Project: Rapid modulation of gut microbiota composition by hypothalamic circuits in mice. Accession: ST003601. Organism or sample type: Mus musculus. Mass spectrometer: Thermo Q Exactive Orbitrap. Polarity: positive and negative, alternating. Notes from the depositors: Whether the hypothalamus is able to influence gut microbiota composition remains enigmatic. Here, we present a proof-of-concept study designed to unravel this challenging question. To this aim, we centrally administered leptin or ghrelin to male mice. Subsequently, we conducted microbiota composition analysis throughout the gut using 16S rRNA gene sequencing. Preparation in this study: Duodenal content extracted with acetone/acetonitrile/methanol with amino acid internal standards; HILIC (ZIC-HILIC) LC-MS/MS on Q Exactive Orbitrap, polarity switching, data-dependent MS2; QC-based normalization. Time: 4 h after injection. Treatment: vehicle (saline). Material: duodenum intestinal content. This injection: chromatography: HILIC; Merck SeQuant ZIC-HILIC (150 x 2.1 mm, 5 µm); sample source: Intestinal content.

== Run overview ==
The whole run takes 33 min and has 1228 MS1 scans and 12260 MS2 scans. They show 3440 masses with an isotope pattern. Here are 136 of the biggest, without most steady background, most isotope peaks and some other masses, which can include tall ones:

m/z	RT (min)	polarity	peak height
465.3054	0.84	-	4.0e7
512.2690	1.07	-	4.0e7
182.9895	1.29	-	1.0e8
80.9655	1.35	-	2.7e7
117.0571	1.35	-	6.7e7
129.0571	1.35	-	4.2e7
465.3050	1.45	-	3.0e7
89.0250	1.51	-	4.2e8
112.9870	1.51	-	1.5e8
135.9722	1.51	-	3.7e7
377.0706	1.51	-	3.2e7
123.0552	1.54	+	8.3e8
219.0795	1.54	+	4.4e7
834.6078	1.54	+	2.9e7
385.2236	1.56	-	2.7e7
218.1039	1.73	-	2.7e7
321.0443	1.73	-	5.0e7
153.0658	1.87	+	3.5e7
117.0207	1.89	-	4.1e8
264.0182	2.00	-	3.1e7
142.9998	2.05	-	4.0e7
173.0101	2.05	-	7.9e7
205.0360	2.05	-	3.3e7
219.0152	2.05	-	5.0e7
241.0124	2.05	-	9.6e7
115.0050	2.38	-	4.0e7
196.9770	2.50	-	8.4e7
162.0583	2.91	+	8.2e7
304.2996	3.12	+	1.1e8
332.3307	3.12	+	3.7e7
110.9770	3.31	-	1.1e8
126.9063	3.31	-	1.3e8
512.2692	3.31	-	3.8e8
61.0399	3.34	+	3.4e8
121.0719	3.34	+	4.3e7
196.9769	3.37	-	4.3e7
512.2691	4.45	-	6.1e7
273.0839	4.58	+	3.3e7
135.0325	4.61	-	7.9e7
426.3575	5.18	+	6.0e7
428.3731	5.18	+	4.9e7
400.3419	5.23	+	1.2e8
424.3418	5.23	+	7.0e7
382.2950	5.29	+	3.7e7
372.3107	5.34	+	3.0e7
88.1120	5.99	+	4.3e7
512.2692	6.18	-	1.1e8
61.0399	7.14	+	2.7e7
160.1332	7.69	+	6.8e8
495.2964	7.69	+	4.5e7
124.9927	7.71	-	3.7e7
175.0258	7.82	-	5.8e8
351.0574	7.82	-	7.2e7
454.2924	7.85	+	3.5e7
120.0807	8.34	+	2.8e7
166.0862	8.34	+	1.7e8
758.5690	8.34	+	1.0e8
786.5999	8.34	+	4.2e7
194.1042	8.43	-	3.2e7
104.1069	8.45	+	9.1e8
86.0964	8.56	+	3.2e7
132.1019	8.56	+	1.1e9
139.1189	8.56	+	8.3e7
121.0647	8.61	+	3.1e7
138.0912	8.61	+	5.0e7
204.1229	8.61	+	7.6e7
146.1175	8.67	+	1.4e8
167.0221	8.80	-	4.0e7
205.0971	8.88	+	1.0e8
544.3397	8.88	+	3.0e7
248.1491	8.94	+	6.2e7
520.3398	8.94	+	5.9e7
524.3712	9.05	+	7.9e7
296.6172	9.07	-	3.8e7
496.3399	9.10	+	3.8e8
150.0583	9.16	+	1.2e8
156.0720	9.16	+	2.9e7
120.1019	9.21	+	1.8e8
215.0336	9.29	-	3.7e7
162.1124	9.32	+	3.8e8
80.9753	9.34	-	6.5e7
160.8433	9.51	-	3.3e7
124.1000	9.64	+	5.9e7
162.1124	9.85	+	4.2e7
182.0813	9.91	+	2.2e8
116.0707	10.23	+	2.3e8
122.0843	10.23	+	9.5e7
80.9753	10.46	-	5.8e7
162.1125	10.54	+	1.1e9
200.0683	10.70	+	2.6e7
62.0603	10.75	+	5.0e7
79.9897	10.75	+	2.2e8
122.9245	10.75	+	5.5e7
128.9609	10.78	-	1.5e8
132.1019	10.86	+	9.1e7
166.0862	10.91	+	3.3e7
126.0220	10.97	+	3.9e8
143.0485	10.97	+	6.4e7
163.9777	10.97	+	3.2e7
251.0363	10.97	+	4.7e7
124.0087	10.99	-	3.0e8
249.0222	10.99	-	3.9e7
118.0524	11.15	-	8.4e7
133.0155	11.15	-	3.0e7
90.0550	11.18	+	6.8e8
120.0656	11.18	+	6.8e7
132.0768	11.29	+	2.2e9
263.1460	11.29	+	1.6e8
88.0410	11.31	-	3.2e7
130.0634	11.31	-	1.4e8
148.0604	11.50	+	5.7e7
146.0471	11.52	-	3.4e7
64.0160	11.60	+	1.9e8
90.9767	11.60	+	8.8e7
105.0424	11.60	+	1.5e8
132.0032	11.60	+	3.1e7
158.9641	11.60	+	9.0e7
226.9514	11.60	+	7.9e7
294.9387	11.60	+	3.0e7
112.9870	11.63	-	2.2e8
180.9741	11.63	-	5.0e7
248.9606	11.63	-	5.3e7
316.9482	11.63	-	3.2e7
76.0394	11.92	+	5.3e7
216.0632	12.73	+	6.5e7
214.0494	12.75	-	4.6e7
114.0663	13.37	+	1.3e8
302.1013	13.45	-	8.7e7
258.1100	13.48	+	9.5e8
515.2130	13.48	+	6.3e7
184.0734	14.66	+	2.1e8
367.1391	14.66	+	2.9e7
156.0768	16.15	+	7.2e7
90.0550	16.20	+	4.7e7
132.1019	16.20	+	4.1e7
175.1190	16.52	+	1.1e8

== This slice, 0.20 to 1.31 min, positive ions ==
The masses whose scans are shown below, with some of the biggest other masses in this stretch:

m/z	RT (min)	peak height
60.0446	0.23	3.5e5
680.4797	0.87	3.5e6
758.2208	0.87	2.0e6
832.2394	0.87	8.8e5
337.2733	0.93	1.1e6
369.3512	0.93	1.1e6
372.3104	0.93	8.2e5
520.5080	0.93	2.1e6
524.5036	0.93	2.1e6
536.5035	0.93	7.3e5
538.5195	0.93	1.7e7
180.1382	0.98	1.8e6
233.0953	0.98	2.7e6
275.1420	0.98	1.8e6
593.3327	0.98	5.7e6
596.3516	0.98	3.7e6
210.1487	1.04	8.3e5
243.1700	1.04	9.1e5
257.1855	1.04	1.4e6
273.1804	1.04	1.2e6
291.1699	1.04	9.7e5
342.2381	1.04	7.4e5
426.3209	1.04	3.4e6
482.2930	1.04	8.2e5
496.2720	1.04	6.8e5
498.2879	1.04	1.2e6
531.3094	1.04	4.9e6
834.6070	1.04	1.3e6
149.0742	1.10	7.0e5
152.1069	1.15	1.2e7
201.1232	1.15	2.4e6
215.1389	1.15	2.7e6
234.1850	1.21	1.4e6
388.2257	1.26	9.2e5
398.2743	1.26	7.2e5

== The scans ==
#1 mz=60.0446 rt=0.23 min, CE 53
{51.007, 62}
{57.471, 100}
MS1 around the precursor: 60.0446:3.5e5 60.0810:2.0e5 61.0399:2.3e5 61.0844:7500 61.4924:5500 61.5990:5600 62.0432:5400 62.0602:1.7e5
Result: Tentative composition C2H6NO+. Possibly formed in the source. Much of the strong signal is not assigned to this ion.

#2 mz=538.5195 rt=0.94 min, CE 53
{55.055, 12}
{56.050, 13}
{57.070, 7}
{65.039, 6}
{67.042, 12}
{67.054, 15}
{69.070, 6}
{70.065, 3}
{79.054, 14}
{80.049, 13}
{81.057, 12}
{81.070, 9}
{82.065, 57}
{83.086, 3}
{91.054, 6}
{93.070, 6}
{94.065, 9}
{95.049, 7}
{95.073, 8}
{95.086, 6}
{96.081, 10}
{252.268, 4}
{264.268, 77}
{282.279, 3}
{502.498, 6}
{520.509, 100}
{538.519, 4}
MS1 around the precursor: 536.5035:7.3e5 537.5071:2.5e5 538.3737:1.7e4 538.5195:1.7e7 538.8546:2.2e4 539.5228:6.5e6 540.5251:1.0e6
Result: Fragments are those of a ceramide. Mass fits Cer 18:1;O2/16:0, C34H67NO3, as [M+H]+.
Peaks:
- m/z 55.055 C4H7+
- m/z 56.050 C3H6N+
- m/z 57.070 C4H9+
- m/z 65.039 C5H5+
- m/z 67.054 C5H7+
- m/z 69.070 C5H9+
- m/z 79.054 C6H7+
- m/z 80.049 C5H6N+
- m/z 81.070 C6H9+
- m/z 82.065 C5H8N+
- m/z 91.054 C7H7+
- m/z 93.070 C7H9+
- m/z 94.065 C6H8N+
- m/z 95.049 C6H7O+
- m/z 95.086 C7H11+
- m/z 96.081 C6H10N+
- m/z 252.268 C17H34N+
- m/z 264.268 C18H34N+
- m/z 502.498 C34H64NO+ (2 H2O lost)
- m/z 520.509 C34H66NO2+ (H2O lost)
- m/z 538.519 precursor

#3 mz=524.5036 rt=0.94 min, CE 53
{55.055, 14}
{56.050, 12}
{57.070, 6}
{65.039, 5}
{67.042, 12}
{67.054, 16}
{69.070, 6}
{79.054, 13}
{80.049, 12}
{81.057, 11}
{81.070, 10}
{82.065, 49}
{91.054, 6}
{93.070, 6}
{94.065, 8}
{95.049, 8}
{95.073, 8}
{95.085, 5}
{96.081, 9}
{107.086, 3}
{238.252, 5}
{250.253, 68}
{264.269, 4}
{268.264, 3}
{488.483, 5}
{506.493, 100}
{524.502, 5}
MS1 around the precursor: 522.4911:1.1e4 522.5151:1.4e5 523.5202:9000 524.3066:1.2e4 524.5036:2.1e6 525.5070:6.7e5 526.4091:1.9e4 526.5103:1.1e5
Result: Ion C33H66NO3+, likely [M+H]+ of C33H65NO3; structure open. Confidence 1.00.
Peaks:
- m/z 55.055 C4H7+
- m/z 56.050 C3H6N+
- m/z 57.070 C4H9+
- m/z 65.039 C5H5+
- m/z 67.054 C5H7+
- m/z 69.070 C5H9+
- m/z 79.054 C6H7+
- m/z 80.049 C5H6N+
- m/z 81.070 C6H9+
- m/z 82.065 C5H8N+
- m/z 91.054 C7H7+
- m/z 93.070 C7H9+
- m/z 94.065 C6H8N+
- m/z 95.049 C6H7O+
- m/z 95.085 C7H11+
- m/z 96.081 C6H10N+
- m/z 238.252 C16H32N+
- m/z 250.253 C17H32N+
- m/z 488.483 C33H62NO+ (2 H2O lost)
- m/z 506.493 C33H64NO2+ (H2O lost)
- m/z 524.502 precursor

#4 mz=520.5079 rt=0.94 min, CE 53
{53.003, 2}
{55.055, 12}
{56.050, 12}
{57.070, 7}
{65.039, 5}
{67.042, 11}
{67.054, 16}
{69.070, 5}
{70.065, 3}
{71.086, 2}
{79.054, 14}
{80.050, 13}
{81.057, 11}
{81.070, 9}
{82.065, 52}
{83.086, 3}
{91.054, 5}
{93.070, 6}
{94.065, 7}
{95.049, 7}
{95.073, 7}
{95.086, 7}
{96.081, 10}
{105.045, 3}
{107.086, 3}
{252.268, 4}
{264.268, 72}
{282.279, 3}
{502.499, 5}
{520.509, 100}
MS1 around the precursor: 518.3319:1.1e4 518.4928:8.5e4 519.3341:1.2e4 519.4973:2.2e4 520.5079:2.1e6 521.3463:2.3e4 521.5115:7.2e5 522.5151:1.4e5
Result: Appears at about the same time as scan 2, and the two masses fit one molecule, C34H67NO3, as [M+H]+ there and [M+H-H2O]+ here. The ion is then C34H66NO2+.
Peaks:
- m/z 55.055 C4H7+
- m/z 56.050 C3H6N+
- m/z 57.070 C4H9+
- m/z 65.039 C5H5+
- m/z 67.054 C5H7+
- m/z 69.070 C5H9+
- m/z 70.065 C4H8N+
- m/z 79.054 C6H7+
- m/z 80.050 C5H6N+
- m/z 81.070 C6H9+
- m/z 82.065 C5H8N+
- m/z 83.086 C6H11+
- m/z 91.054 C7H7+
- m/z 93.070 C7H9+
- m/z 94.065 C6H8N+
- m/z 95.049 C6H7O+
- m/z 95.086 C7H11+
- m/z 96.081 C6H10N+
- m/z 252.268 C17H34N+
- m/z 264.268 C18H34N+
- m/z 282.279 C18H36NO+
- m/z 502.499 C34H64NO+ (H2O lost)
- m/z 520.509 precursor

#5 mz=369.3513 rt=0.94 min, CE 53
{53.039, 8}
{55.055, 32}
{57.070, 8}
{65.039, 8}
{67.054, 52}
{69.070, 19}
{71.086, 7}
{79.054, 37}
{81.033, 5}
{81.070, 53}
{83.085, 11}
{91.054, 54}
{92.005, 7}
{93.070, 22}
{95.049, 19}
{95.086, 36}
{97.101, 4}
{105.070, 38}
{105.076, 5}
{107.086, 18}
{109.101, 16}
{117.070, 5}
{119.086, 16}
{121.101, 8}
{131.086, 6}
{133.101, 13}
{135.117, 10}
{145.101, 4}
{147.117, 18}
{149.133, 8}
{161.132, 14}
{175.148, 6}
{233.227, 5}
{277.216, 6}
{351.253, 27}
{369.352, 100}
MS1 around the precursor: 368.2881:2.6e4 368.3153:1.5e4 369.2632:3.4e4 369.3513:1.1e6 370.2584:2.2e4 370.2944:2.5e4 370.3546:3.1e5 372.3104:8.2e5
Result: The ion is C27H45+. Confidence 0.98.
Peaks:
- m/z 53.039 C4H5+
- m/z 55.055 C4H7+
- m/z 57.070 C4H9+
- m/z 65.039 C5H5+
- m/z 67.054 C5H7+
- m/z 69.070 C5H9+
- m/z 71.086 C5H11+
- m/z 79.054 C6H7+
- m/z 81.070 C6H9+
- m/z 83.085 C6H11+
- m/z 91.054 C7H7+
- m/z 93.070 C7H9+
- m/z 95.086 C7H11+
- m/z 97.101 C7H13+
- m/z 105.070 C8H9+
- m/z 107.086 C8H11+
- m/z 109.101 C8H13+
- m/z 117.070 C9H9+
- m/z 119.086 C9H11+
- m/z 121.101 C9H13+
- m/z 131.086 C10H11+
- m/z 133.101 C10H13+
- m/z 135.117 C10H15+
- m/z 145.101 C11H13+
- m/z 147.117 C11H15+
- m/z 149.133 C11H17+
- m/z 161.132 C12H17+
- m/z 175.148 C13H19+
- m/z 233.227 C17H29+
- m/z 369.352 precursor

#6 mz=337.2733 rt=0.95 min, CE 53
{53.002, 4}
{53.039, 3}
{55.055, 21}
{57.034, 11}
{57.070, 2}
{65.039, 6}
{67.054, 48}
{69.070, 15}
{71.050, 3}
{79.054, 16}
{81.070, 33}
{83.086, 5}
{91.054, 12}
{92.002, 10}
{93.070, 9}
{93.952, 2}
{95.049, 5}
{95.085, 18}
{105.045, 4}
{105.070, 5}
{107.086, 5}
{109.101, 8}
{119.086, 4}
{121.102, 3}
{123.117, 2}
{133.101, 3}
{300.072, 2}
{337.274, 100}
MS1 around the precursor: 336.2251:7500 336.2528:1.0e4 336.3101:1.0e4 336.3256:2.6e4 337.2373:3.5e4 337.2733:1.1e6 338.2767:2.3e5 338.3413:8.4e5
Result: The ion is C21H37O3+. Confidence 1.00.
Peaks:
- m/z 53.002 C3HO+
- m/z 53.039 C4H5+
- m/z 55.055 C4H7+
- m/z 57.034 C3H5O+
- m/z 57.070 C4H9+
- m/z 65.039 C5H5+
- m/z 67.054 C5H7+
- m/z 69.070 C5H9+
- m/z 71.050 C4H7O+
- m/z 79.054 C6H7+
- m/z 81.070 C6H9+
- m/z 83.086 C6H11+
- m/z 91.054 C7H7+
- m/z 93.070 C7H9+
- m/z 95.049 C6H7O+
- m/z 95.085 C7H11+
- m/z 105.070 C8H9+
- m/z 107.086 C8H11+
- m/z 109.101 C8H13+
- m/z 119.086 C9H11+
- m/z 121.102 C9H13+
- m/z 123.117 C9H15+
- m/z 133.101 C10H13+
- m/z 337.274 precursor

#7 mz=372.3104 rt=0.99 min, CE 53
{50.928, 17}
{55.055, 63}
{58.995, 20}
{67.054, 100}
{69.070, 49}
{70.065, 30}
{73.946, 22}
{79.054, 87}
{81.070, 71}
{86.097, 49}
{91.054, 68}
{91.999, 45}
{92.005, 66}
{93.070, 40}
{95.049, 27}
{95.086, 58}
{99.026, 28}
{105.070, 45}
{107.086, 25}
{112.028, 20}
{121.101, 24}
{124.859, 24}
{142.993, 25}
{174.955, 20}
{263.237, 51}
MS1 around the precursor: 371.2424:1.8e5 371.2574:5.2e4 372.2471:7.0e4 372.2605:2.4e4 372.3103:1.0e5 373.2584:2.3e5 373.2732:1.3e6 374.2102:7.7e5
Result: The ion is C21H42NO4+. A better scan would help confirm this. Confidence 0.97. The spectrum may be mixed.
Peaks:
- m/z 55.055 C4H7+
- m/z 67.054 C5H7+
- m/z 69.070 C5H9+
- m/z 79.054 C6H7+
- m/z 81.070 C6H9+
- m/z 91.054 C7H7+
- m/z 93.070 C7H9+
- m/z 95.049 C6H7O+
- m/z 95.086 C7H11+
- m/z 105.070 C8H9+
- m/z 107.086 C8H11+
- m/z 121.101 C9H13+
- m/z 263.237 C18H31O+

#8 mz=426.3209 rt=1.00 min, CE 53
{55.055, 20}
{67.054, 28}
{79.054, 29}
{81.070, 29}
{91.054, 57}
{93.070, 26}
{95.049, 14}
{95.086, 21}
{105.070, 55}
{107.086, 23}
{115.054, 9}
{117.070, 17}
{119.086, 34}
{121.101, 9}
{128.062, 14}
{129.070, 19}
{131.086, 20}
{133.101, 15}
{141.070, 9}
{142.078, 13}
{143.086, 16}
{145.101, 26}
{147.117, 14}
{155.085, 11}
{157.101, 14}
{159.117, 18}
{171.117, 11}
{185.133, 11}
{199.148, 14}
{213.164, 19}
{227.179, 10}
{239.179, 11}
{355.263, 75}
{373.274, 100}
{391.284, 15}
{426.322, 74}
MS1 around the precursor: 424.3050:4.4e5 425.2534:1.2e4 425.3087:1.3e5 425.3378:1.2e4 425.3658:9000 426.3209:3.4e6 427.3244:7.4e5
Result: [M+NH4]+, C24H40O5, CC(CCC(=O)O)C1CCC2C3C(O)CC4CC(O)CCC4(C)C3CC(O)C12C, cholic acid [level 2].
Peaks:
- m/z 55.055 C4H7+
- m/z 67.054 C5H7+
- m/z 79.054 C6H7+
- m/z 81.070 C6H9+
- m/z 91.054 C7H7+
- m/z 93.070 C7H9+
- m/z 95.086 C7H11+
- m/z 105.070 C8H9+
- m/z 107.086 C8H11+
- m/z 117.070 C9H9+
- m/z 119.086 C9H11+
- m/z 121.101 C9H13+
- m/z 129.070 C10H9+
- m/z 131.086 C10H11+
- m/z 133.101 C10H13+
- m/z 143.086 C11H11+
- m/z 145.101 C11H13+
- m/z 147.117 C11H15+
- m/z 157.101 C12H13+
- m/z 159.117 C12H15+
- m/z 171.117 C13H15+
- m/z 185.133 C14H17+
- m/z 199.148 C15H19+
- m/z 213.164 C16H21+
- m/z 227.179 C17H23+
- m/z 355.263 C24H35O2+
- m/z 373.274 C24H37O3+ (2 H2O + NH3 lost)
- m/z 391.284 C24H39O4+ (H2O + NH3 lost)
- m/z 426.322 precursor

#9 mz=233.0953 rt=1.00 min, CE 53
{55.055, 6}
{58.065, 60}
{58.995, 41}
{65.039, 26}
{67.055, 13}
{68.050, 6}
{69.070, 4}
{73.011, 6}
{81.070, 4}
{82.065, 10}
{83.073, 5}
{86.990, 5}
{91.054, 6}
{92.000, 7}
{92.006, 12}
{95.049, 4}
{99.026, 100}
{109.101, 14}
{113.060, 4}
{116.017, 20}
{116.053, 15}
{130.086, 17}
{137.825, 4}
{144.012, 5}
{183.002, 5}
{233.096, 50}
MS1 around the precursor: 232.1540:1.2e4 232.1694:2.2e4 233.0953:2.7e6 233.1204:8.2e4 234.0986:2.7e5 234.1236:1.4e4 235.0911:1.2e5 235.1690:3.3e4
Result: Ion C9H17N2O3S+, likely [M+H]+ of C9H16N2O3S; structure open. Confidence 0.97.
Possible structures for C9H16N2O3S [M+H]+ (probability):
- COC(=O)CNC(=O)C1CSC(C)(C)N1, p=17%
- CC(NC(=O)C1CSC(C)(C)N1)C(=O)O (in silico), p=13%
- something else, p=70%
Peaks:
- m/z 55.055 C4H7+
- m/z 58.065 C3H8N+
- m/z 58.995 C2H3S+
- m/z 65.039 C5H5+
- m/z 67.055 C5H7+
- m/z 68.050 C4H6N+
- m/z 73.011 C3H5S+
- m/z 81.070 C6H9+
- m/z 82.065 C5H8N+
- m/z 86.990 C3H3OS+
- m/z 91.054 C7H7+
- m/z 99.026 C5H7S+
- m/z 109.101 C8H13+
- m/z 113.060 C6H9O2+
- m/z 116.017 C4H6NOS+
- m/z 116.053 C5H10NS+
- m/z 130.086 C6H12NO2+
- m/z 144.012 C5H6NO2S+ (C4H11NO lost)
- m/z 233.096 precursor

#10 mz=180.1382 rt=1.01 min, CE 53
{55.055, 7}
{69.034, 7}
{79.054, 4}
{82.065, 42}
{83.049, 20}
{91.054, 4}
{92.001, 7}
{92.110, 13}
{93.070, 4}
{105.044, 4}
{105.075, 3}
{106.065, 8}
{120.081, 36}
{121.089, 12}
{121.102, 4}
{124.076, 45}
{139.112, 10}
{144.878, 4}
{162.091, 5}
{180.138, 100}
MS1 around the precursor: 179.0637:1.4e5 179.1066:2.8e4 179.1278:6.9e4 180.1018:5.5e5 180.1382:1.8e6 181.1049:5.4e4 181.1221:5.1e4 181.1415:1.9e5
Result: The ion is C11H18NO+. Confidence 1.00.
Peaks:
- m/z 55.055 C4H7+
- m/z 69.034 C4H5O+
- m/z 79.054 C6H7+
- m/z 82.065 C5H8N+ (C6H10O lost)
- m/z 83.049 C5H7O+ (C6H11N lost)
- m/z 91.054 C7H7+ (C4H11NO lost)
- m/z 93.070 C7H9+ (C4H9NO lost)
- m/z 106.065 C7H8N+ (C4H10O lost)
- m/z 120.081 C8H10N+ (C3H8O lost)
- m/z 121.089 C8H11N+•
- m/z 121.102 C9H13+ (C2H5NO lost)
- m/z 124.076 C7H10NO+ (C4H8 lost)
- m/z 139.112 C9H15O+ (C2H3N lost)
- m/z 180.138 precursor

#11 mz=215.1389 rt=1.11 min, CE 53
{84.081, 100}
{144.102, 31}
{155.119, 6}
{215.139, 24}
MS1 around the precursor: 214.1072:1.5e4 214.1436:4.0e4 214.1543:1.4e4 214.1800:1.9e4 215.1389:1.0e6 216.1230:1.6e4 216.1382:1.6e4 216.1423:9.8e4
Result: The ion is C10H19N2O3+. Confidence 0.98.
Peaks:
- m/z 84.081 C5H10N+
- m/z 144.102 C7H14NO2+ (C3H5NO lost)
- m/z 155.119 C8H15N2O+ (C2H4O2 lost)
- m/z 215.139 precursor

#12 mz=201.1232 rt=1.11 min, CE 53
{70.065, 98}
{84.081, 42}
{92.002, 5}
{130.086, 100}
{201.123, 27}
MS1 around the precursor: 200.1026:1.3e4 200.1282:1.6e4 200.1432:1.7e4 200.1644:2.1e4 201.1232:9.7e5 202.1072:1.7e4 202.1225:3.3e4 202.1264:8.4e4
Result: Ion C9H17N2O3+, likely [M+H]+ of C9H16N2O3; structure open. Confidence 0.91.
Peaks:
- m/z 70.065 C4H8N+
- m/z 84.081 C5H10N+
- m/z 130.086 C6H12NO2+ (C3H5NO lost)
- m/z 201.123 precursor

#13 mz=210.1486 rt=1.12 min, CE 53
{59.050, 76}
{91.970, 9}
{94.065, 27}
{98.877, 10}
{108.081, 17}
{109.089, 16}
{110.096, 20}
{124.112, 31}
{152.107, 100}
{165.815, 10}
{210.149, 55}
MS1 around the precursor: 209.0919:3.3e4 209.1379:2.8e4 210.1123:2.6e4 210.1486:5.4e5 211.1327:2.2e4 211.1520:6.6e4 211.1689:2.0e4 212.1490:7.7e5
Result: The ion is C12H20NO2+. Confidence 0.99.
Peaks:
- m/z 59.050 C3H7O+
- m/z 94.065 C6H8N+
- m/z 108.081 C7H10N+
- m/z 110.096 C7H12N+
- m/z 124.112 C8H14N+ (C4H6O2 lost)
- m/z 152.107 C9H14NO+ (C3H6O lost)
- m/z 210.149 precursor

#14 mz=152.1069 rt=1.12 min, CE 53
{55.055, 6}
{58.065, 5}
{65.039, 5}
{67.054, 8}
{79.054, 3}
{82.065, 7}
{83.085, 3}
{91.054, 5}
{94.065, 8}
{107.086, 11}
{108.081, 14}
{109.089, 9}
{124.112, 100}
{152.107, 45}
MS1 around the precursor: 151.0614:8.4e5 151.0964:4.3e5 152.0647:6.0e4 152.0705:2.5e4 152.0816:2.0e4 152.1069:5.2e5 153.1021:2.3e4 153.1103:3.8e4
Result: The ion is C9H14NO+. Confidence 0.99.
Peaks:
- m/z 55.055 C4H7+ (C5H7NO lost)
- m/z 58.065 C3H8N+ (C6H6O lost)
- m/z 65.039 C5H5+ (C4H9NO lost)
- m/z 67.054 C5H7+ (C4H7NO lost)
- m/z 82.065 C5H8N+ (C4H6O lost)
- m/z 91.054 C7H7+ (C2H7NO lost)
- m/z 94.065 C6H8N+ (C3H6O lost)
- m/z 107.086 C8H11+ (CH3NO lost)
- m/z 108.081 C7H10N+ (C2H4O lost)
- m/z 124.112 C8H14N+ (CO lost)
- m/z 152.107 precursor

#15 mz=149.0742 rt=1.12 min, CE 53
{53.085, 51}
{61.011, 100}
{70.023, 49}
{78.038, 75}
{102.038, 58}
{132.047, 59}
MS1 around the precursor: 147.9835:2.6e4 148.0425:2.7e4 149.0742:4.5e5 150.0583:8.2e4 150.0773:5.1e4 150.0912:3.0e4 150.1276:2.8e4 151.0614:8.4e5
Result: Ion C5H13N2OS+, likely [M+H]+ of C5H12N2OS; structure open. Confidence 0.95. Likely class: Carboxylic acids and derivatives.
Possible structures for C5H12N2OS [M+H]+ (probability):
- 3-amino-N-(2-sulfanylethyl)propanamide, NCCC(=O)NCCS, p=46%
- S-(2-aminoethyl) 3-aminopropanethioate, NCCSC(=O)CCN, p=3%
- something else, p=51%
Peaks:
- m/z 61.011 C2H5S+ (C3H8N2O lost)
- m/z 78.038 C2H8NS+ (C3H5NO lost)
- m/z 102.038 C4H8NS+ (CH5NO lost)
- m/z 132.047 C5H10NOS+ (NH3 lost)

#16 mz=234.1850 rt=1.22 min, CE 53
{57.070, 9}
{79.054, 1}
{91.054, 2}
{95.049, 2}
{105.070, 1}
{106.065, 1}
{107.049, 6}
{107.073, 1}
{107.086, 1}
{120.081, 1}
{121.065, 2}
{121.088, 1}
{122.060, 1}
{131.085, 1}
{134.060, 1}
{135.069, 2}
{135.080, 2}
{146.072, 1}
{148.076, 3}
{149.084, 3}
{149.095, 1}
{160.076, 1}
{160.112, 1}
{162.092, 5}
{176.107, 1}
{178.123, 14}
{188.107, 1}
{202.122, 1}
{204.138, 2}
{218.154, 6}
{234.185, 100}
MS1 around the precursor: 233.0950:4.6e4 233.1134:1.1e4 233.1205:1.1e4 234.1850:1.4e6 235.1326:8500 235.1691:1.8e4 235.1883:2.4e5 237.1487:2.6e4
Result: Ion C15H24NO+, likely [M+H]+ of C15H23NO; structure open. Confidence 0.94.
Possible structures for C15H23NO [M+H]+ (probability):
- 2,6-ditert-butyl-4-methanimidoylphenol, CC(C)(C)c1cc(C=N)cc(C(C)(C)C)c1O, p=12%
- something else, p=88%
Peaks:
- m/z 57.070 C4H9+
- m/z 79.054 C6H7+
- m/z 91.054 C7H7+
- m/z 95.049 C6H7O+
- m/z 105.070 C8H9+
- m/z 106.065 C7H8N+
- m/z 107.049 C7H7O+
- m/z 107.086 C8H11+
- m/z 120.081 C8H10N+
- m/z 121.065 C8H9O+
- m/z 122.060 C7H8NO+
- m/z 134.060 C8H8NO+
- m/z 135.069 C8H9NO+•
- m/z 135.080 C9H11O+ (C6H13N lost)
- m/z 148.076 C9H10NO+ (C6H14 lost)
- m/z 149.084 C9H11NO+•
- m/z 160.112 C11H14N+ (C4H10O lost)
- m/z 162.092 C10H12NO+ (C5H12 lost)
- m/z 176.107 C11H14NO+ (C4H10 lost)
- m/z 178.123 C11H16NO+ (C4H8 lost)
- m/z 204.138 C13H18NO+ (C2H6 lost)
- m/z 218.154 C14H20NO+ (CH4 lost)
- m/z 234.185 precursor

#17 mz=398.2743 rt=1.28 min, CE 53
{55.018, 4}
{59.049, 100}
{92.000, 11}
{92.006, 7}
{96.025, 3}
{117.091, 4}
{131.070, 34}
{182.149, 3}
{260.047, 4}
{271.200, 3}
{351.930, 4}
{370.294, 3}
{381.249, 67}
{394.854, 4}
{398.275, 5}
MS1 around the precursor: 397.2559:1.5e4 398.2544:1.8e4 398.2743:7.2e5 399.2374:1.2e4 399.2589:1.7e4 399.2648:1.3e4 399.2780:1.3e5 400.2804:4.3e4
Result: Ion C18H40NO8+, likely [M+NH4]+ of C18H36O8; structure open. Confidence 0.92. Likely class: Organooxygen compounds.
Possible structures for C18H36O8 [M+NH4]+ (probability):
- CC(O)COC(C)COC(C)COC(C)COC(C)COC(C)C(=O)O (in silico), p=20%
- CC(O)COC(C)COC(C)COC(C)C(=O)OC(C)COC(C)CO, p=3%
- something else, p=77%
Peaks:
- m/z 59.049 C3H7O+
- m/z 131.070 C6H11O3+
- m/z 381.249 C18H37O8+ (NH3 lost)
- m/z 398.275 precursor

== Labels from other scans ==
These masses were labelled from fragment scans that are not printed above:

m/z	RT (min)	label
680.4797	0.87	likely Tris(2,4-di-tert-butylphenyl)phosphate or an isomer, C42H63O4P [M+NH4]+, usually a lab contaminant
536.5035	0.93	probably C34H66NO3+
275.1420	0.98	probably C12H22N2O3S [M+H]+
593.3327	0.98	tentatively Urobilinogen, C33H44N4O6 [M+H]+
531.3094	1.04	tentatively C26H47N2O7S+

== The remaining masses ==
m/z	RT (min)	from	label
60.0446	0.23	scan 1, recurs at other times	tentatively C2H6NO+ (the spectrum may be mixed) (perhaps background, or a peak's tail)
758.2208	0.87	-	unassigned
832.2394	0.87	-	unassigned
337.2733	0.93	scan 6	C21H37O3+
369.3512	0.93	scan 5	C27H45+
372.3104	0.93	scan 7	probably C21H42NO4+ (the spectrum may be mixed)
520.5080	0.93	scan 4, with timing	probably [M+H-H2O]+ of the molecule that gives 538.5195 (Cer 18:1;O2/16:0)
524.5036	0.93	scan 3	probably C33H65NO3 [M+H]+
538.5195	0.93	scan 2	Cer 18:1;O2/16:0, C34H67NO3 [M+H]+
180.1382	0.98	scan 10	C11H18NO+
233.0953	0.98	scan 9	probably C9H16N2O3S [M+H]+
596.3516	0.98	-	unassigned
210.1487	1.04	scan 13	C12H20NO2+
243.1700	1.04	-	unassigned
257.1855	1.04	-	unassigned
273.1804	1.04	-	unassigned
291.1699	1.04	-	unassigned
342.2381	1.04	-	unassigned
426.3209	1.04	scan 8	putatively cholic acid, C24H40O5 [M+NH4]+
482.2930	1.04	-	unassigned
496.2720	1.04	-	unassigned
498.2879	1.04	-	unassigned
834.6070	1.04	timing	probably [2M+NH4]+ of the molecule that gives 426.3209 (putatively cholic acid)
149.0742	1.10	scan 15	probably C5H12N2OS [M+H]+
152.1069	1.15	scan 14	C9H14NO+
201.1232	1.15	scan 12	probably C9H16N2O3 [M+H]+
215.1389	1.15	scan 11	C10H19N2O3+
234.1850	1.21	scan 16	probably C15H23NO [M+H]+
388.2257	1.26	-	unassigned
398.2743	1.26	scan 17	probably C18H36O8 [M+NH4]+

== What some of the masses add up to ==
- At 0.93 min, 2 masses probably come from one molecule, Cer 18:1;O2/16:0 (C34H67NO3): 538.5195 [M+H]+ and 520.5080 [M+H-H2O]+.
- At 1.04 min, 2 masses probably come from one molecule, putatively cholic acid (C24H40O5): 426.3209 [M+NH4]+ and 834.6070 [2M+NH4]+.